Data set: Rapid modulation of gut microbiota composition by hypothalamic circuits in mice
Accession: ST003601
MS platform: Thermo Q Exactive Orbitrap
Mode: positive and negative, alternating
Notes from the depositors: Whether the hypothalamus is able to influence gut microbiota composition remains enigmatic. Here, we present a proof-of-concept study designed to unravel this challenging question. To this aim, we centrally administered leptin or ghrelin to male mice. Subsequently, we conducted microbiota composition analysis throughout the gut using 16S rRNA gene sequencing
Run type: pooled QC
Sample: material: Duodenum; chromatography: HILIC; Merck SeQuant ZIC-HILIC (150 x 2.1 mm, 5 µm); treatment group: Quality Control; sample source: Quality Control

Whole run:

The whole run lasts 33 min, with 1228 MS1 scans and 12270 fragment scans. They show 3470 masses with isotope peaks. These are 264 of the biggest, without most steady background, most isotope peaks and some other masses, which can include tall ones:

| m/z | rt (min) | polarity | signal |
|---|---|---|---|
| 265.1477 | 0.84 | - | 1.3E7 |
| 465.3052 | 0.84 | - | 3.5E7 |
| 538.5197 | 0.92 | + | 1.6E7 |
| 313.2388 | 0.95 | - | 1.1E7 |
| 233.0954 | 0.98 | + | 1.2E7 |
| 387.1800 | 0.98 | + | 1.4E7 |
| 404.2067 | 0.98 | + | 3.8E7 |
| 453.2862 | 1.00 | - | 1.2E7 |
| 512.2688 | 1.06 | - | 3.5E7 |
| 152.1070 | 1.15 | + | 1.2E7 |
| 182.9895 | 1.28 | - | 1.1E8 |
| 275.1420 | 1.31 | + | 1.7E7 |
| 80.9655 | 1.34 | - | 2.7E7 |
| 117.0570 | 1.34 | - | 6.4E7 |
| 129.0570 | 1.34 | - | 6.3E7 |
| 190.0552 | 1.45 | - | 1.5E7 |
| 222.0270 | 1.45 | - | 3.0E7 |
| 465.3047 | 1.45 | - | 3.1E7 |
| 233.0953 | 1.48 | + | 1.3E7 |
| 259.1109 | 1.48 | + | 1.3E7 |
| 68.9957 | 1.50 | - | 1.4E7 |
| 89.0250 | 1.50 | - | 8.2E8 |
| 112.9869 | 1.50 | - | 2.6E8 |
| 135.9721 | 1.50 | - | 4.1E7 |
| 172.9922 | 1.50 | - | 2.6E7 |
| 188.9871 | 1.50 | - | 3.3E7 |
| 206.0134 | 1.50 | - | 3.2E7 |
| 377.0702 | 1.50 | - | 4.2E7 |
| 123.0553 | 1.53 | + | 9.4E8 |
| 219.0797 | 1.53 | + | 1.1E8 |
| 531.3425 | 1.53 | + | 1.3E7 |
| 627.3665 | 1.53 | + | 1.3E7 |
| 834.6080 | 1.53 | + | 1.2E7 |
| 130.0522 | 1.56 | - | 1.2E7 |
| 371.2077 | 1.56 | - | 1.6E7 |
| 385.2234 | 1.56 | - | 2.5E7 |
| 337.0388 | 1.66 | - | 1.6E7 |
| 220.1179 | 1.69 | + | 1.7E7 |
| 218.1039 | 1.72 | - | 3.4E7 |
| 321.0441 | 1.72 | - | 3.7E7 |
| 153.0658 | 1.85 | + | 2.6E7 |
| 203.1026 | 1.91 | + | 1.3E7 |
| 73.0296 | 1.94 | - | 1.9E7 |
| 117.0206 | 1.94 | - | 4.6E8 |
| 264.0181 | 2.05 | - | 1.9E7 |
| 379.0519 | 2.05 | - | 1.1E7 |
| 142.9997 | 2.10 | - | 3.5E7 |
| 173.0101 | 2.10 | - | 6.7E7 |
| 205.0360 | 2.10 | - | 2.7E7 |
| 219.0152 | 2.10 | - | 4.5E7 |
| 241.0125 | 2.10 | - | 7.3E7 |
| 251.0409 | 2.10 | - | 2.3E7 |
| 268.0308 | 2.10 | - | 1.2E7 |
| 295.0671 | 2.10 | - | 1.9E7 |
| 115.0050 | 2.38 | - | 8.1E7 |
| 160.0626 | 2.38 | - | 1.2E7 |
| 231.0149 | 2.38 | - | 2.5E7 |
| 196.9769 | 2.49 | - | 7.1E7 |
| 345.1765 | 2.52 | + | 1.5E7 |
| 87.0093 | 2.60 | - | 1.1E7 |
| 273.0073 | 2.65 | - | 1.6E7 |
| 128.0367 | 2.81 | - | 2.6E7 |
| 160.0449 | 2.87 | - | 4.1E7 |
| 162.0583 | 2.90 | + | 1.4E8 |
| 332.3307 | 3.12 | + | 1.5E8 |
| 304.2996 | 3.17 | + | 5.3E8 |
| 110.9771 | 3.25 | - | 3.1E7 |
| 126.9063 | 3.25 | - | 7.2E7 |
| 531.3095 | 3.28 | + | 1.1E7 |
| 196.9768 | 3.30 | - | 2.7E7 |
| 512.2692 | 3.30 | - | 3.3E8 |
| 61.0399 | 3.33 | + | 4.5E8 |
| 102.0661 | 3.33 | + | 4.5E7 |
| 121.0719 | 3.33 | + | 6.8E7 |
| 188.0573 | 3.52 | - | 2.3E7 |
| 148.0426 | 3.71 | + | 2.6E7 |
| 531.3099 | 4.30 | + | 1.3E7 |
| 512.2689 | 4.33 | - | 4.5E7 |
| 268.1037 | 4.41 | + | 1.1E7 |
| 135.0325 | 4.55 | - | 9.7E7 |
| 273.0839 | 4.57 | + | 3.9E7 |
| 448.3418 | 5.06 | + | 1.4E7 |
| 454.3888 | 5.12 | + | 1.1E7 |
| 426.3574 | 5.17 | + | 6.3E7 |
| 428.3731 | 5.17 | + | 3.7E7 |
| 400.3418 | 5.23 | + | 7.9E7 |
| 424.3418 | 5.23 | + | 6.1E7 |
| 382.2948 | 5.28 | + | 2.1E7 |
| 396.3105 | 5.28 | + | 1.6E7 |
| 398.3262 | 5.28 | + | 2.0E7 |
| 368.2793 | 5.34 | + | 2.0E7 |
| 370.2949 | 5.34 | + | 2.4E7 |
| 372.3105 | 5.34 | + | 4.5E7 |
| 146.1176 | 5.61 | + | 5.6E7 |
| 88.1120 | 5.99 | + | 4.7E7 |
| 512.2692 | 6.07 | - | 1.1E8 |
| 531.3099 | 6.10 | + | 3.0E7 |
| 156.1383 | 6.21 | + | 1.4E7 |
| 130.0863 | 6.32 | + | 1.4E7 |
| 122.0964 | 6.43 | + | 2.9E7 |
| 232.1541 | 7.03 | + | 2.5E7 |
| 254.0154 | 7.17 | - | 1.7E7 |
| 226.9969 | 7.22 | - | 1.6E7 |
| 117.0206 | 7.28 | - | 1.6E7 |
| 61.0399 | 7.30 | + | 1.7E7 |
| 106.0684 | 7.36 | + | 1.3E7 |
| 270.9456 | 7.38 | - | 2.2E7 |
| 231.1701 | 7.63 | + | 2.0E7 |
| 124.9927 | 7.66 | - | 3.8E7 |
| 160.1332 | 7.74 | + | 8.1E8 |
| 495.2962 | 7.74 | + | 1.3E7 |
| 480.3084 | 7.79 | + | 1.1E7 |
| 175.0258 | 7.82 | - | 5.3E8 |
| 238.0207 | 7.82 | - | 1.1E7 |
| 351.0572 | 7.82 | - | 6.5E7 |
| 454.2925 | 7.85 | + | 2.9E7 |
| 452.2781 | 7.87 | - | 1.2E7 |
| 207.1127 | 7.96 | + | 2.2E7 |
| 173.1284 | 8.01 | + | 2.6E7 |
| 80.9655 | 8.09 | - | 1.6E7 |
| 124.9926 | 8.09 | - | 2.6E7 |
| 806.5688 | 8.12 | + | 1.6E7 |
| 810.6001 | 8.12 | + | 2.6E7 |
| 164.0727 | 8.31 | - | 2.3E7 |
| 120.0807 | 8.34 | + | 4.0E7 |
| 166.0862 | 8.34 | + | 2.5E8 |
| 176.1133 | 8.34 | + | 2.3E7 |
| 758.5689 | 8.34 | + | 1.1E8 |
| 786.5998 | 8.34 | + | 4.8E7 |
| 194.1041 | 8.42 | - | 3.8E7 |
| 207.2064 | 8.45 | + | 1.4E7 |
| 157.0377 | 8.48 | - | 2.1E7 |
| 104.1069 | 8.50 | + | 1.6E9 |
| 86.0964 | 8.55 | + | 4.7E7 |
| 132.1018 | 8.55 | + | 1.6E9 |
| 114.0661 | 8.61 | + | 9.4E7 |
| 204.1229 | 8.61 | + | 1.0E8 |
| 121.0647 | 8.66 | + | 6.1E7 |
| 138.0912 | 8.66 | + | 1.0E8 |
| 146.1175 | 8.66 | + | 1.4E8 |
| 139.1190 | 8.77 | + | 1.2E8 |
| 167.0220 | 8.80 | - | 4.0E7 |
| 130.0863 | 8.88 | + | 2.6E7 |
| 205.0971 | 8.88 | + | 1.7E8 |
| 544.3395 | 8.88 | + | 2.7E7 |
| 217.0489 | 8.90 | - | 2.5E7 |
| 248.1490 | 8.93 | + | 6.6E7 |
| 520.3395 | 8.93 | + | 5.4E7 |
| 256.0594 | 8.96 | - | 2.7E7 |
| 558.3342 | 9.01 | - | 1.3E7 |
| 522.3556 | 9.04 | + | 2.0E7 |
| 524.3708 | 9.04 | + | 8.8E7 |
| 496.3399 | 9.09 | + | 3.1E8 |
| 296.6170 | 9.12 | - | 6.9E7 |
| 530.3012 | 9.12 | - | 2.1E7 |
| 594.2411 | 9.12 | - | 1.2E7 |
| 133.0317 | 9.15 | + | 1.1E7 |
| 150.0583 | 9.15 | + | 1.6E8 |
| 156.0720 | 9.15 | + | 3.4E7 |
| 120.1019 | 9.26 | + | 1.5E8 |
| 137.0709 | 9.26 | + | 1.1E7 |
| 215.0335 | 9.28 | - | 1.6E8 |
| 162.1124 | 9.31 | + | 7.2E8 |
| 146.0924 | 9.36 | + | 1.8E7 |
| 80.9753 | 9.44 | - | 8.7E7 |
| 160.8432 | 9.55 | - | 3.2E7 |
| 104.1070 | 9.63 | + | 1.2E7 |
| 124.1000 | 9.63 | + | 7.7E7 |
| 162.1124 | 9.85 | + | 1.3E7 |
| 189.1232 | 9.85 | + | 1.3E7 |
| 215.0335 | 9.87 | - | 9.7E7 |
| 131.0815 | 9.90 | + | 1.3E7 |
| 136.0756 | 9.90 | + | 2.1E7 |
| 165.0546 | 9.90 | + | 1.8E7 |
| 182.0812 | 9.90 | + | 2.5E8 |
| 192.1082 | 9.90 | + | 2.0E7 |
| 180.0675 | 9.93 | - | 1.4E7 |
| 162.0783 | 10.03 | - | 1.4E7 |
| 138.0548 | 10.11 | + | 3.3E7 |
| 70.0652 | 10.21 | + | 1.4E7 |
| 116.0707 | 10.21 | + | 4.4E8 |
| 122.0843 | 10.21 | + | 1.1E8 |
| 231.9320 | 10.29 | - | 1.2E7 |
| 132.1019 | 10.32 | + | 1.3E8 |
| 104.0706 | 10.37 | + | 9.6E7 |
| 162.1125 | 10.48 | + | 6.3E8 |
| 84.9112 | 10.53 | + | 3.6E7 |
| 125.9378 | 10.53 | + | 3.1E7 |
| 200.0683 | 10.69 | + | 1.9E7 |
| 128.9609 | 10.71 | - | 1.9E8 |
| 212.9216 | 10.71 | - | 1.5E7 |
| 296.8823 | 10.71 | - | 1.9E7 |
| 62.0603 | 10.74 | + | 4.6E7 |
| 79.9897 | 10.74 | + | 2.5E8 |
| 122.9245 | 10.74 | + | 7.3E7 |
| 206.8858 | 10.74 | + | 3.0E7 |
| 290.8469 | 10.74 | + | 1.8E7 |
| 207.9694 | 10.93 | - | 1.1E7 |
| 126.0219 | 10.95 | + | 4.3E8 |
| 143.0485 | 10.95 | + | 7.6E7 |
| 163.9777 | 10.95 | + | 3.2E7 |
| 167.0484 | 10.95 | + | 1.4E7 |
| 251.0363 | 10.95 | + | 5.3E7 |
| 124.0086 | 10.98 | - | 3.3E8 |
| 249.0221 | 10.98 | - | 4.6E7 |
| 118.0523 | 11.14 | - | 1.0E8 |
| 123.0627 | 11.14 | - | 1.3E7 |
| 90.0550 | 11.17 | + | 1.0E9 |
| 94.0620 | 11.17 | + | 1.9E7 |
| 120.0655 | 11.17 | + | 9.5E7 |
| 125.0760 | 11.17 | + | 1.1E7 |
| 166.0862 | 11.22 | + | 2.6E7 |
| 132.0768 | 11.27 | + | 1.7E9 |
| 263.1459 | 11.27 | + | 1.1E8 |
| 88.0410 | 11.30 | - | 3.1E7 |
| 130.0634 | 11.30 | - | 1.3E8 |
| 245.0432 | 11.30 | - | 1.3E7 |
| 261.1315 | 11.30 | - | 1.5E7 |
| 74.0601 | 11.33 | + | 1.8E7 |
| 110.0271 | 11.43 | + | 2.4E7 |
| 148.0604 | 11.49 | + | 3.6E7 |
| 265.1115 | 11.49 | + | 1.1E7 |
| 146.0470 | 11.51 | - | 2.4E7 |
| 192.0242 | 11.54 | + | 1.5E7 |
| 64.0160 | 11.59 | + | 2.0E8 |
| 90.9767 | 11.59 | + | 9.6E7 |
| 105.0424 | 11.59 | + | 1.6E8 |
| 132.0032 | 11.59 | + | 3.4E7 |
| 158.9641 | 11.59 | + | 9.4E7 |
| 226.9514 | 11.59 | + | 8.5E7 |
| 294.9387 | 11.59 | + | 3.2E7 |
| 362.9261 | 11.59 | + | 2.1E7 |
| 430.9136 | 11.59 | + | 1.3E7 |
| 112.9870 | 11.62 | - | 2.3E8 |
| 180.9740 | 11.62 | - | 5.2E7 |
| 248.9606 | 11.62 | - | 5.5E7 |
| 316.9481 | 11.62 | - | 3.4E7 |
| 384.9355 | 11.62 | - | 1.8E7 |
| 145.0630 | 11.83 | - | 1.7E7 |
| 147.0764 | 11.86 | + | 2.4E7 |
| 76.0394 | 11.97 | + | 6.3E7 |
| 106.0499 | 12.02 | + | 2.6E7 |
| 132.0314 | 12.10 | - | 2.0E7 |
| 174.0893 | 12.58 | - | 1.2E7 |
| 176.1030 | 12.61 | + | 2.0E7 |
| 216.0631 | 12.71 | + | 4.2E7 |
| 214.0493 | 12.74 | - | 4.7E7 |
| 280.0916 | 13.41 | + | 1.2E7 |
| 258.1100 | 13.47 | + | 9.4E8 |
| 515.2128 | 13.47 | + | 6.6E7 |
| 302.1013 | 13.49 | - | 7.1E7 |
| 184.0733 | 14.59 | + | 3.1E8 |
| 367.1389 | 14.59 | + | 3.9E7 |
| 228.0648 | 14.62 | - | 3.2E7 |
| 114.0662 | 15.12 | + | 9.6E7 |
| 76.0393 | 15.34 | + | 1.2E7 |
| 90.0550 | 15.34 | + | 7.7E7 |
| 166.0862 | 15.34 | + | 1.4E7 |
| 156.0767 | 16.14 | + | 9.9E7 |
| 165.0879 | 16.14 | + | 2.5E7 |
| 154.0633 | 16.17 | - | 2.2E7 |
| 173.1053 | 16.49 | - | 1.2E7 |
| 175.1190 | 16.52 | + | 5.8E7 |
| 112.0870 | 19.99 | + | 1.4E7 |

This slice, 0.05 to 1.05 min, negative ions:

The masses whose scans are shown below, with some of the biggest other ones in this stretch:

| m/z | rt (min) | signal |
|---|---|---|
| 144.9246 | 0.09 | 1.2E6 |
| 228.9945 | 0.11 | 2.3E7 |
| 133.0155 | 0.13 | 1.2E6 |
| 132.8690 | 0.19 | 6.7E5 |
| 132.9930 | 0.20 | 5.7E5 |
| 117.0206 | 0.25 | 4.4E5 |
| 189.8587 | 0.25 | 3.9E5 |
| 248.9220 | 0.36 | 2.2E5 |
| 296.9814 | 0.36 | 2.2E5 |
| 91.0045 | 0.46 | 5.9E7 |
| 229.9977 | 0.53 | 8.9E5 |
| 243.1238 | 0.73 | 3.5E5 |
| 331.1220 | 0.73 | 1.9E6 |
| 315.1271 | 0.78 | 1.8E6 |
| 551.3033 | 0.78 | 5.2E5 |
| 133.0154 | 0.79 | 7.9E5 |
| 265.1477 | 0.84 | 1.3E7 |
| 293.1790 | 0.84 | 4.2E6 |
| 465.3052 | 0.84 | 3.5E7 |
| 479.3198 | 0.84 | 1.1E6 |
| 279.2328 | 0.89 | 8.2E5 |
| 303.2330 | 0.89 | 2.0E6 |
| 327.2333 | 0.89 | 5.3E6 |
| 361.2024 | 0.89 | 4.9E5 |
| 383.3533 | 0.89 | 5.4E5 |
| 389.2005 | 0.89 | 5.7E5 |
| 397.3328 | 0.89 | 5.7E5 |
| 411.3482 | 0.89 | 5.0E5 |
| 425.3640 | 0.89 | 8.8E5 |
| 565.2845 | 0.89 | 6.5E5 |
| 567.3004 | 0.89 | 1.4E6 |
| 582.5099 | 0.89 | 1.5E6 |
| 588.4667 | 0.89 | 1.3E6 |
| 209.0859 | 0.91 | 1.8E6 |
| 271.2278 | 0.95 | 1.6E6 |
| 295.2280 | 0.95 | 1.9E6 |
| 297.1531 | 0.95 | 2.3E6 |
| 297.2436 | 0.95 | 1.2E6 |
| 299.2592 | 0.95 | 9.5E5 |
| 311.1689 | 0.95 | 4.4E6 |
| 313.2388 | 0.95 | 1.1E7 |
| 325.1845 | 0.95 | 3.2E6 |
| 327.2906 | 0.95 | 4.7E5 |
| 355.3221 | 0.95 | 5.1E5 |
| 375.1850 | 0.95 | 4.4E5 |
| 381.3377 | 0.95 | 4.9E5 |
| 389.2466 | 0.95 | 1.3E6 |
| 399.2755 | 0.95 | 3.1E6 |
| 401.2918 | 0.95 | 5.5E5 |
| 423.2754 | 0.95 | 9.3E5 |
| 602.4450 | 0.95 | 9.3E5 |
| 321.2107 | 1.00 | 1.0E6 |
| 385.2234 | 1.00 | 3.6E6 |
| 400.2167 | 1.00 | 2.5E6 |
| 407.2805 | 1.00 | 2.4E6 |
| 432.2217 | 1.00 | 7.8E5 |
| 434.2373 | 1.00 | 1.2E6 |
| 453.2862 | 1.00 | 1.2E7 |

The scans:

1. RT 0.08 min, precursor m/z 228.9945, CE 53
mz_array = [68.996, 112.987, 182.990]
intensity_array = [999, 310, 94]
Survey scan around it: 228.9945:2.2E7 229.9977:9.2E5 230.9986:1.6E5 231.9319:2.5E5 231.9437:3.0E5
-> Tentative composition C4H3F6O4-.
Peak assignments: m/z 68.996 CF3- | m/z 182.990 C3HF6O2- (loss of CH2O2)

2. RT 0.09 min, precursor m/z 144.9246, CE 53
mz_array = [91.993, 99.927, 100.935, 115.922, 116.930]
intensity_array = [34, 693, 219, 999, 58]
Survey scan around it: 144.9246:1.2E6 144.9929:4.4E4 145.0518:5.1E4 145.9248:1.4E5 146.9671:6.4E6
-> Likely inorganic or metal-containing ion.

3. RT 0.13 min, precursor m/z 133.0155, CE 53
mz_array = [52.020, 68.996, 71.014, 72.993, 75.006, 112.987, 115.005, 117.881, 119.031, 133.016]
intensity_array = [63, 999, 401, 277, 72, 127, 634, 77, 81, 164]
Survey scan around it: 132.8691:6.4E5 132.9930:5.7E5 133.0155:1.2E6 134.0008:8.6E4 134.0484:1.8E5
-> Tentative composition C5HN4O-. A better scan would help confirm this. Some main peaks are unassigned, so the spectrum may be mixed. The spectrum may be mixed.

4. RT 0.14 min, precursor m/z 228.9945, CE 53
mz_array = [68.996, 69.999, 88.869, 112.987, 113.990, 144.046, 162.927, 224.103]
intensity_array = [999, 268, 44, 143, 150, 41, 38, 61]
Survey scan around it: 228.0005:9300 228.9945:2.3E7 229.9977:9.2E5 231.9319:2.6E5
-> Ion formula C4H3F6O4-; adduct and structure open. A better scan would help confirm this.
Peak assignments: m/z 68.996 CF3-

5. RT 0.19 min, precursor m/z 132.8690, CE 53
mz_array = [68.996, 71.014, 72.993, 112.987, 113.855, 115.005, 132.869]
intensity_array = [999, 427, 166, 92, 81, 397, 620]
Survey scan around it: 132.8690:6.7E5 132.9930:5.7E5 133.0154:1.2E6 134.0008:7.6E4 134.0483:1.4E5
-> Not annotated. The spectrum may be mixed.

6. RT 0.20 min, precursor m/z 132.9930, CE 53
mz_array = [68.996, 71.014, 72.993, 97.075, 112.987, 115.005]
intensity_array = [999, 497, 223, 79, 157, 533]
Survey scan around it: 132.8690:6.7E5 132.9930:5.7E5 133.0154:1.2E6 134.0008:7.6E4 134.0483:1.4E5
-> Low-mass fragments fit 71.014 C3H3O2-. The spectrum may be mixed.

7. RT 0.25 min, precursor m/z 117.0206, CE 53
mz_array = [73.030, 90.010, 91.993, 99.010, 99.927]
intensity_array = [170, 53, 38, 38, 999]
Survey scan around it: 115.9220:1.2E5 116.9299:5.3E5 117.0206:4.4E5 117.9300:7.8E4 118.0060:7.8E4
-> Likely inorganic or metal-containing ion. A better scan would help confirm this. The spectrum may be mixed.

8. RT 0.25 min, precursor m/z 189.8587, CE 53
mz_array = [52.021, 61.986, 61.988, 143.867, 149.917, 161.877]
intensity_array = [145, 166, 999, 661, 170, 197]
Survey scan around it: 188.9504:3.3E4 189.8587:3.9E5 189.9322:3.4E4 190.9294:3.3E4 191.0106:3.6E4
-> Likely inorganic or metal-containing ion.

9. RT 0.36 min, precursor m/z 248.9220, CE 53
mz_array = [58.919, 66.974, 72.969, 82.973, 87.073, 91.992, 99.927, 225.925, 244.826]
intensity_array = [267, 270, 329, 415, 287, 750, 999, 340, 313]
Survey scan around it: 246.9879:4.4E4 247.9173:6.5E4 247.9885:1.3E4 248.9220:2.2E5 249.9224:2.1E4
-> Likely inorganic or metal-containing ion.

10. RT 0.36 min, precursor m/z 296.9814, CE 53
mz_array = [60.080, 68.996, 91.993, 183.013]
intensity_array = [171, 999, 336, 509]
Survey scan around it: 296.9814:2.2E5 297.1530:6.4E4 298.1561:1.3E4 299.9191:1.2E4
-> Ion formula C5H4F6NaO6-; adduct and structure open. This ion alone may not settle the call.

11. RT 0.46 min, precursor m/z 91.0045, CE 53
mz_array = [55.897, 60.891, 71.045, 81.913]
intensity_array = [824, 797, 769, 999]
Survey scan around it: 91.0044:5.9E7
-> Likely inorganic or metal-containing ion.

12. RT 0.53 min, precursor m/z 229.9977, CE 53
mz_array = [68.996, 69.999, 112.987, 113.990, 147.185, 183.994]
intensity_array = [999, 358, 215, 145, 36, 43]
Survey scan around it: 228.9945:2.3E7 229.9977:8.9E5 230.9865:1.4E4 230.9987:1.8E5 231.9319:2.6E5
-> Ion formula C4H3F6O4-; adduct and structure open. What was isolated is the M+1 isotope of that ion.

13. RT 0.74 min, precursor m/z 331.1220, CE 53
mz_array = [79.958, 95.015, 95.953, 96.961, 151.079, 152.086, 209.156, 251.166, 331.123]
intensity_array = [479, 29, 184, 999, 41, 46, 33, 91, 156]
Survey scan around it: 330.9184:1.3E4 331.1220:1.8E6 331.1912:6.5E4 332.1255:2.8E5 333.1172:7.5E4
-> C15H23O6S-; most likely C15H24O6S as [M-H]-. No structure assigned.
Peak assignments: m/z 96.961 HO4S- | m/z 251.166 C15H23O3- (loss of SO3) | m/z 331.123 C15H23O6S- precursor

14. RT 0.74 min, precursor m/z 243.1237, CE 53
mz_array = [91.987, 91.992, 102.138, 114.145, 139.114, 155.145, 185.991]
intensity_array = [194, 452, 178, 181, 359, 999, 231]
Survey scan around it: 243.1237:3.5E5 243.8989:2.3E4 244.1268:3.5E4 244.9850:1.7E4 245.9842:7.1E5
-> Tentative composition C12H19O5-. A better scan would help confirm this.

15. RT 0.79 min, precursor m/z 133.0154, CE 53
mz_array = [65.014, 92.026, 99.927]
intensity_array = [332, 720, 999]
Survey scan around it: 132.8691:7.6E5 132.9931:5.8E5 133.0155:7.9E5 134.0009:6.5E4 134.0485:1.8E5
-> Tentative composition C5HN4O-. Some main peaks are unassigned, so the spectrum may be mixed. The spectrum may be mixed.

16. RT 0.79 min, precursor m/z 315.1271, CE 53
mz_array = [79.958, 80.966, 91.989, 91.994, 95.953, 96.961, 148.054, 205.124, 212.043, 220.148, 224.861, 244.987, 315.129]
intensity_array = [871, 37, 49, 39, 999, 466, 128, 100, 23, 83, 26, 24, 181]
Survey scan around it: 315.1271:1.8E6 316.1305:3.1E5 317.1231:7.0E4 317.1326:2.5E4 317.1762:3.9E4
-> C15H23O5S-; most likely C15H24O5S as [M-H]-. No structure assigned.
Peak assignments: m/z 205.124 C13H17O2- | m/z 315.129 C15H23O5S- precursor

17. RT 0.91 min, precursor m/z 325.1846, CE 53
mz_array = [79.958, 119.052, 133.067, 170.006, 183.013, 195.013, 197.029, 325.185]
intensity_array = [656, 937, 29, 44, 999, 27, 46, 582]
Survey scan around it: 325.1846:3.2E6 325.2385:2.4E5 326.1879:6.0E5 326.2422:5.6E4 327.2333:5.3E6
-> C18H29O3S-; most likely C18H30O3S as [M-H]-. No structure assigned. Class: Benzene and substituted derivatives.
Structure candidates for C18H30O3S [M-H]-, most likely first: 4-dodecan-3-ylbenzenesulfonic acid, CCCCCCCCCC(CC)c1ccc(S(=O)(=O)O)cc1, p=14% | 2-dodecan-3-ylbenzenesulfonic acid, CCCCCCCCCC(CC)c1ccccc1S(=O)(=O)O, p=5% | 4-dodecan-2-ylbenzenesulfonic acid, CCCCCCCCCCC(C)c1ccc(S(=O)(=O)O)cc1, p=5% | something else, p=76%
Peak assignments: m/z 183.013 C8H7O3S- | m/z 197.029 C9H9O3S- | m/z 325.185 C18H29O3S- precursor

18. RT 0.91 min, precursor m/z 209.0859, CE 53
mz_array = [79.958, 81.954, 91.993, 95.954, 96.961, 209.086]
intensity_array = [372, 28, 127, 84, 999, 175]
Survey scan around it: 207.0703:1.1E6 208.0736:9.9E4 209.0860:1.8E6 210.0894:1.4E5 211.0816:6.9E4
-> Likely inorganic or metal-containing ion.

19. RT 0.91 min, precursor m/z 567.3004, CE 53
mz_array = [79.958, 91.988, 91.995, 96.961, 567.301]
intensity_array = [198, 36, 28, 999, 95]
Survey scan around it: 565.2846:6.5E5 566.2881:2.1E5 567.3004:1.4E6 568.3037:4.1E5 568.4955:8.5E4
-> Candidate ion formulas, none certain: C30H49O6P2- 0.58. The first would be C30H50O6P2 as [M-H]-.

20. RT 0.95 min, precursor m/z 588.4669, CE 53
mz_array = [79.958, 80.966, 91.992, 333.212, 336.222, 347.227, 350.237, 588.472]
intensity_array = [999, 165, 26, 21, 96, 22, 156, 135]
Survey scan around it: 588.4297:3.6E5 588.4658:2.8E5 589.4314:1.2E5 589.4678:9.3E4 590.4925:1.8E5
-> C33H66NO5S-; most likely C33H67NO5S as [M-H]-. No structure assigned.
Structure candidates for C33H67NO5S [M-H]-, most likely first: 3-hydroxy-2-(pentadecanoylamino)octadecane-1-sulfonic acid, CCCCCCCCCCCCCCCC(O)C(CS(=O)(=O)O)NC(=O)CCCCCCCCCCCCCC, p=7% | 2-(hexadecanoylamino)-3-hydroxyheptadecane-1-sulfonic acid, CCCCCCCCCCCCCCCC(=O)NC(CS(=O)(=O)O)C(O)CCCCCCCCCCCCCC, p=4% | something else, p=89%
Peak assignments: m/z 80.966 HO3S- | m/z 336.222 C16H34NO4S- | m/z 350.237 C17H36NO4S- | m/z 588.472 C33H66NO5S- precursor

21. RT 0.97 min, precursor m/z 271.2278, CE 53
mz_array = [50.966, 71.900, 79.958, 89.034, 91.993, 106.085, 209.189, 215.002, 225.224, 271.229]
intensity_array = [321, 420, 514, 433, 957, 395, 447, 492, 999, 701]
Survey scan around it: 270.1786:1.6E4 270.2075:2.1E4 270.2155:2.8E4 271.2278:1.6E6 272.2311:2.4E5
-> Ion formula C16H31O3-; adduct and structure open. Some main peaks are unassigned, so the spectrum may be mixed.

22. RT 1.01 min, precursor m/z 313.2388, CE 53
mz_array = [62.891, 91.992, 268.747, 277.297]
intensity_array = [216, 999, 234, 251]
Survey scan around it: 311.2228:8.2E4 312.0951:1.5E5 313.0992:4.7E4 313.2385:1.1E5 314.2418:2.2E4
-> Tentative composition C18H33O4-. Some main peaks are unassigned, so the spectrum may be mixed.

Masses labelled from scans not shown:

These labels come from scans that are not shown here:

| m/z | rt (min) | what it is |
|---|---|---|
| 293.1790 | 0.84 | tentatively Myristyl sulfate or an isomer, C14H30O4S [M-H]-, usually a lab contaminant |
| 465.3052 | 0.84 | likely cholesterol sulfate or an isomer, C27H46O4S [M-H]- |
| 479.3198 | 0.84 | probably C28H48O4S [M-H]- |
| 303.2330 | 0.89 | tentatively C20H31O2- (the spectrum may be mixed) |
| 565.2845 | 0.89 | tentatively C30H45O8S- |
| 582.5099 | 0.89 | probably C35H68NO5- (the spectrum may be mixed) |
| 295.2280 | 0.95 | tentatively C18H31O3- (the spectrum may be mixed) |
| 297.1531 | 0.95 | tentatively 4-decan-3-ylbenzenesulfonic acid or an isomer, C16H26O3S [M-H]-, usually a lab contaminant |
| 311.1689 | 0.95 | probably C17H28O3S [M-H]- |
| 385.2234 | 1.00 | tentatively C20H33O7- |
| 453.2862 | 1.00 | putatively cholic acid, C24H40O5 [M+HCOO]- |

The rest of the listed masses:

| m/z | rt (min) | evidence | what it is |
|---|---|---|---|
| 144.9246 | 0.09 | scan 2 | probably an inorganic or metal-containing ion |
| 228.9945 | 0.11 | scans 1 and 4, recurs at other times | tentatively C4H3F6O4- (perhaps background, or a peak's tail) |
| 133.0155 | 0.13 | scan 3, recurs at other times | tentatively C5HN4O- (the spectrum may be mixed) (perhaps background, or a peak's tail) |
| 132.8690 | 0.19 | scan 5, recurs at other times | unknown (perhaps background, or a peak's tail) |
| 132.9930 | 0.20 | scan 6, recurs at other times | unknown (perhaps background, or a peak's tail) |
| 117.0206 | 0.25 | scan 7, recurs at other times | probably an inorganic or metal-containing ion (perhaps background, or a peak's tail) |
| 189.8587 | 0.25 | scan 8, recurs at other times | probably an inorganic or metal-containing ion (perhaps background, or a peak's tail) |
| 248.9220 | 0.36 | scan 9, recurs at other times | probably an inorganic or metal-containing ion (perhaps background, or a peak's tail) |
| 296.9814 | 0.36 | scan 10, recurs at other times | probably C5H4F6NaO6- (perhaps background, or a peak's tail) |
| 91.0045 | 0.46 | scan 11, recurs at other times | probably an inorganic or metal-containing ion (perhaps background, or a peak's tail) |
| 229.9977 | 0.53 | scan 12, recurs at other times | perhaps an isotope peak of C4H3F6O4- (perhaps background, or a peak's tail) |
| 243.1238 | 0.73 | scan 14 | tentatively C12H19O5- |
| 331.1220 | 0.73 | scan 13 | probably C15H24O6S [M-H]- |
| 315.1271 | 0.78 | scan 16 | probably C15H24O5S [M-H]- |
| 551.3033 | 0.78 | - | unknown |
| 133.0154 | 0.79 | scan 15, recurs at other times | tentatively C5HN4O- (the spectrum may be mixed) (perhaps background, or a peak's tail) |
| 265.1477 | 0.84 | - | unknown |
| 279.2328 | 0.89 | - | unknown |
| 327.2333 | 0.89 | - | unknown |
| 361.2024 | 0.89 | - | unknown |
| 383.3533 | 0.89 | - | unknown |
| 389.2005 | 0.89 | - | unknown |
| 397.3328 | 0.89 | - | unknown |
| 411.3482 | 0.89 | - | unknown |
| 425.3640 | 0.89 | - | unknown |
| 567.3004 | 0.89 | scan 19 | unknown |
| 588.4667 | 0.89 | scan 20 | probably C33H67NO5S [M-H]- |
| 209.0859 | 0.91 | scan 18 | probably an inorganic or metal-containing ion |
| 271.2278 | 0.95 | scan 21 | probably C16H31O3- (the spectrum may be mixed) |
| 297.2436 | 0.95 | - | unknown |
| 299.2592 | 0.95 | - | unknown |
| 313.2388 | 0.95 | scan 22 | tentatively C18H33O4- (the spectrum may be mixed) |
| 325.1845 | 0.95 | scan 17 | probably C18H30O3S [M-H]- |
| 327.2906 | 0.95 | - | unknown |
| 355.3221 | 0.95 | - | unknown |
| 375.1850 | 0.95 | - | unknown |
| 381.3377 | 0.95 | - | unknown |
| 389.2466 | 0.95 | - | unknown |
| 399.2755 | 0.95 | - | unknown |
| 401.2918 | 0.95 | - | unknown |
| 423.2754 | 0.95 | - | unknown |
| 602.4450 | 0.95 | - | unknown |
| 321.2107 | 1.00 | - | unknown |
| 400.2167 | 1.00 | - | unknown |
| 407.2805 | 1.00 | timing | probably [M-H]- of the molecule that gives 453.2862 (putatively cholic acid) |
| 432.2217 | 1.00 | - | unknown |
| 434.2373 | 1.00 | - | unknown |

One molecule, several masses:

- At 1.00 min, 2 masses probably come from one molecule, putatively cholic acid (C24H40O5): 453.2862 [M+HCOO]- and 407.2805 [M-H]-.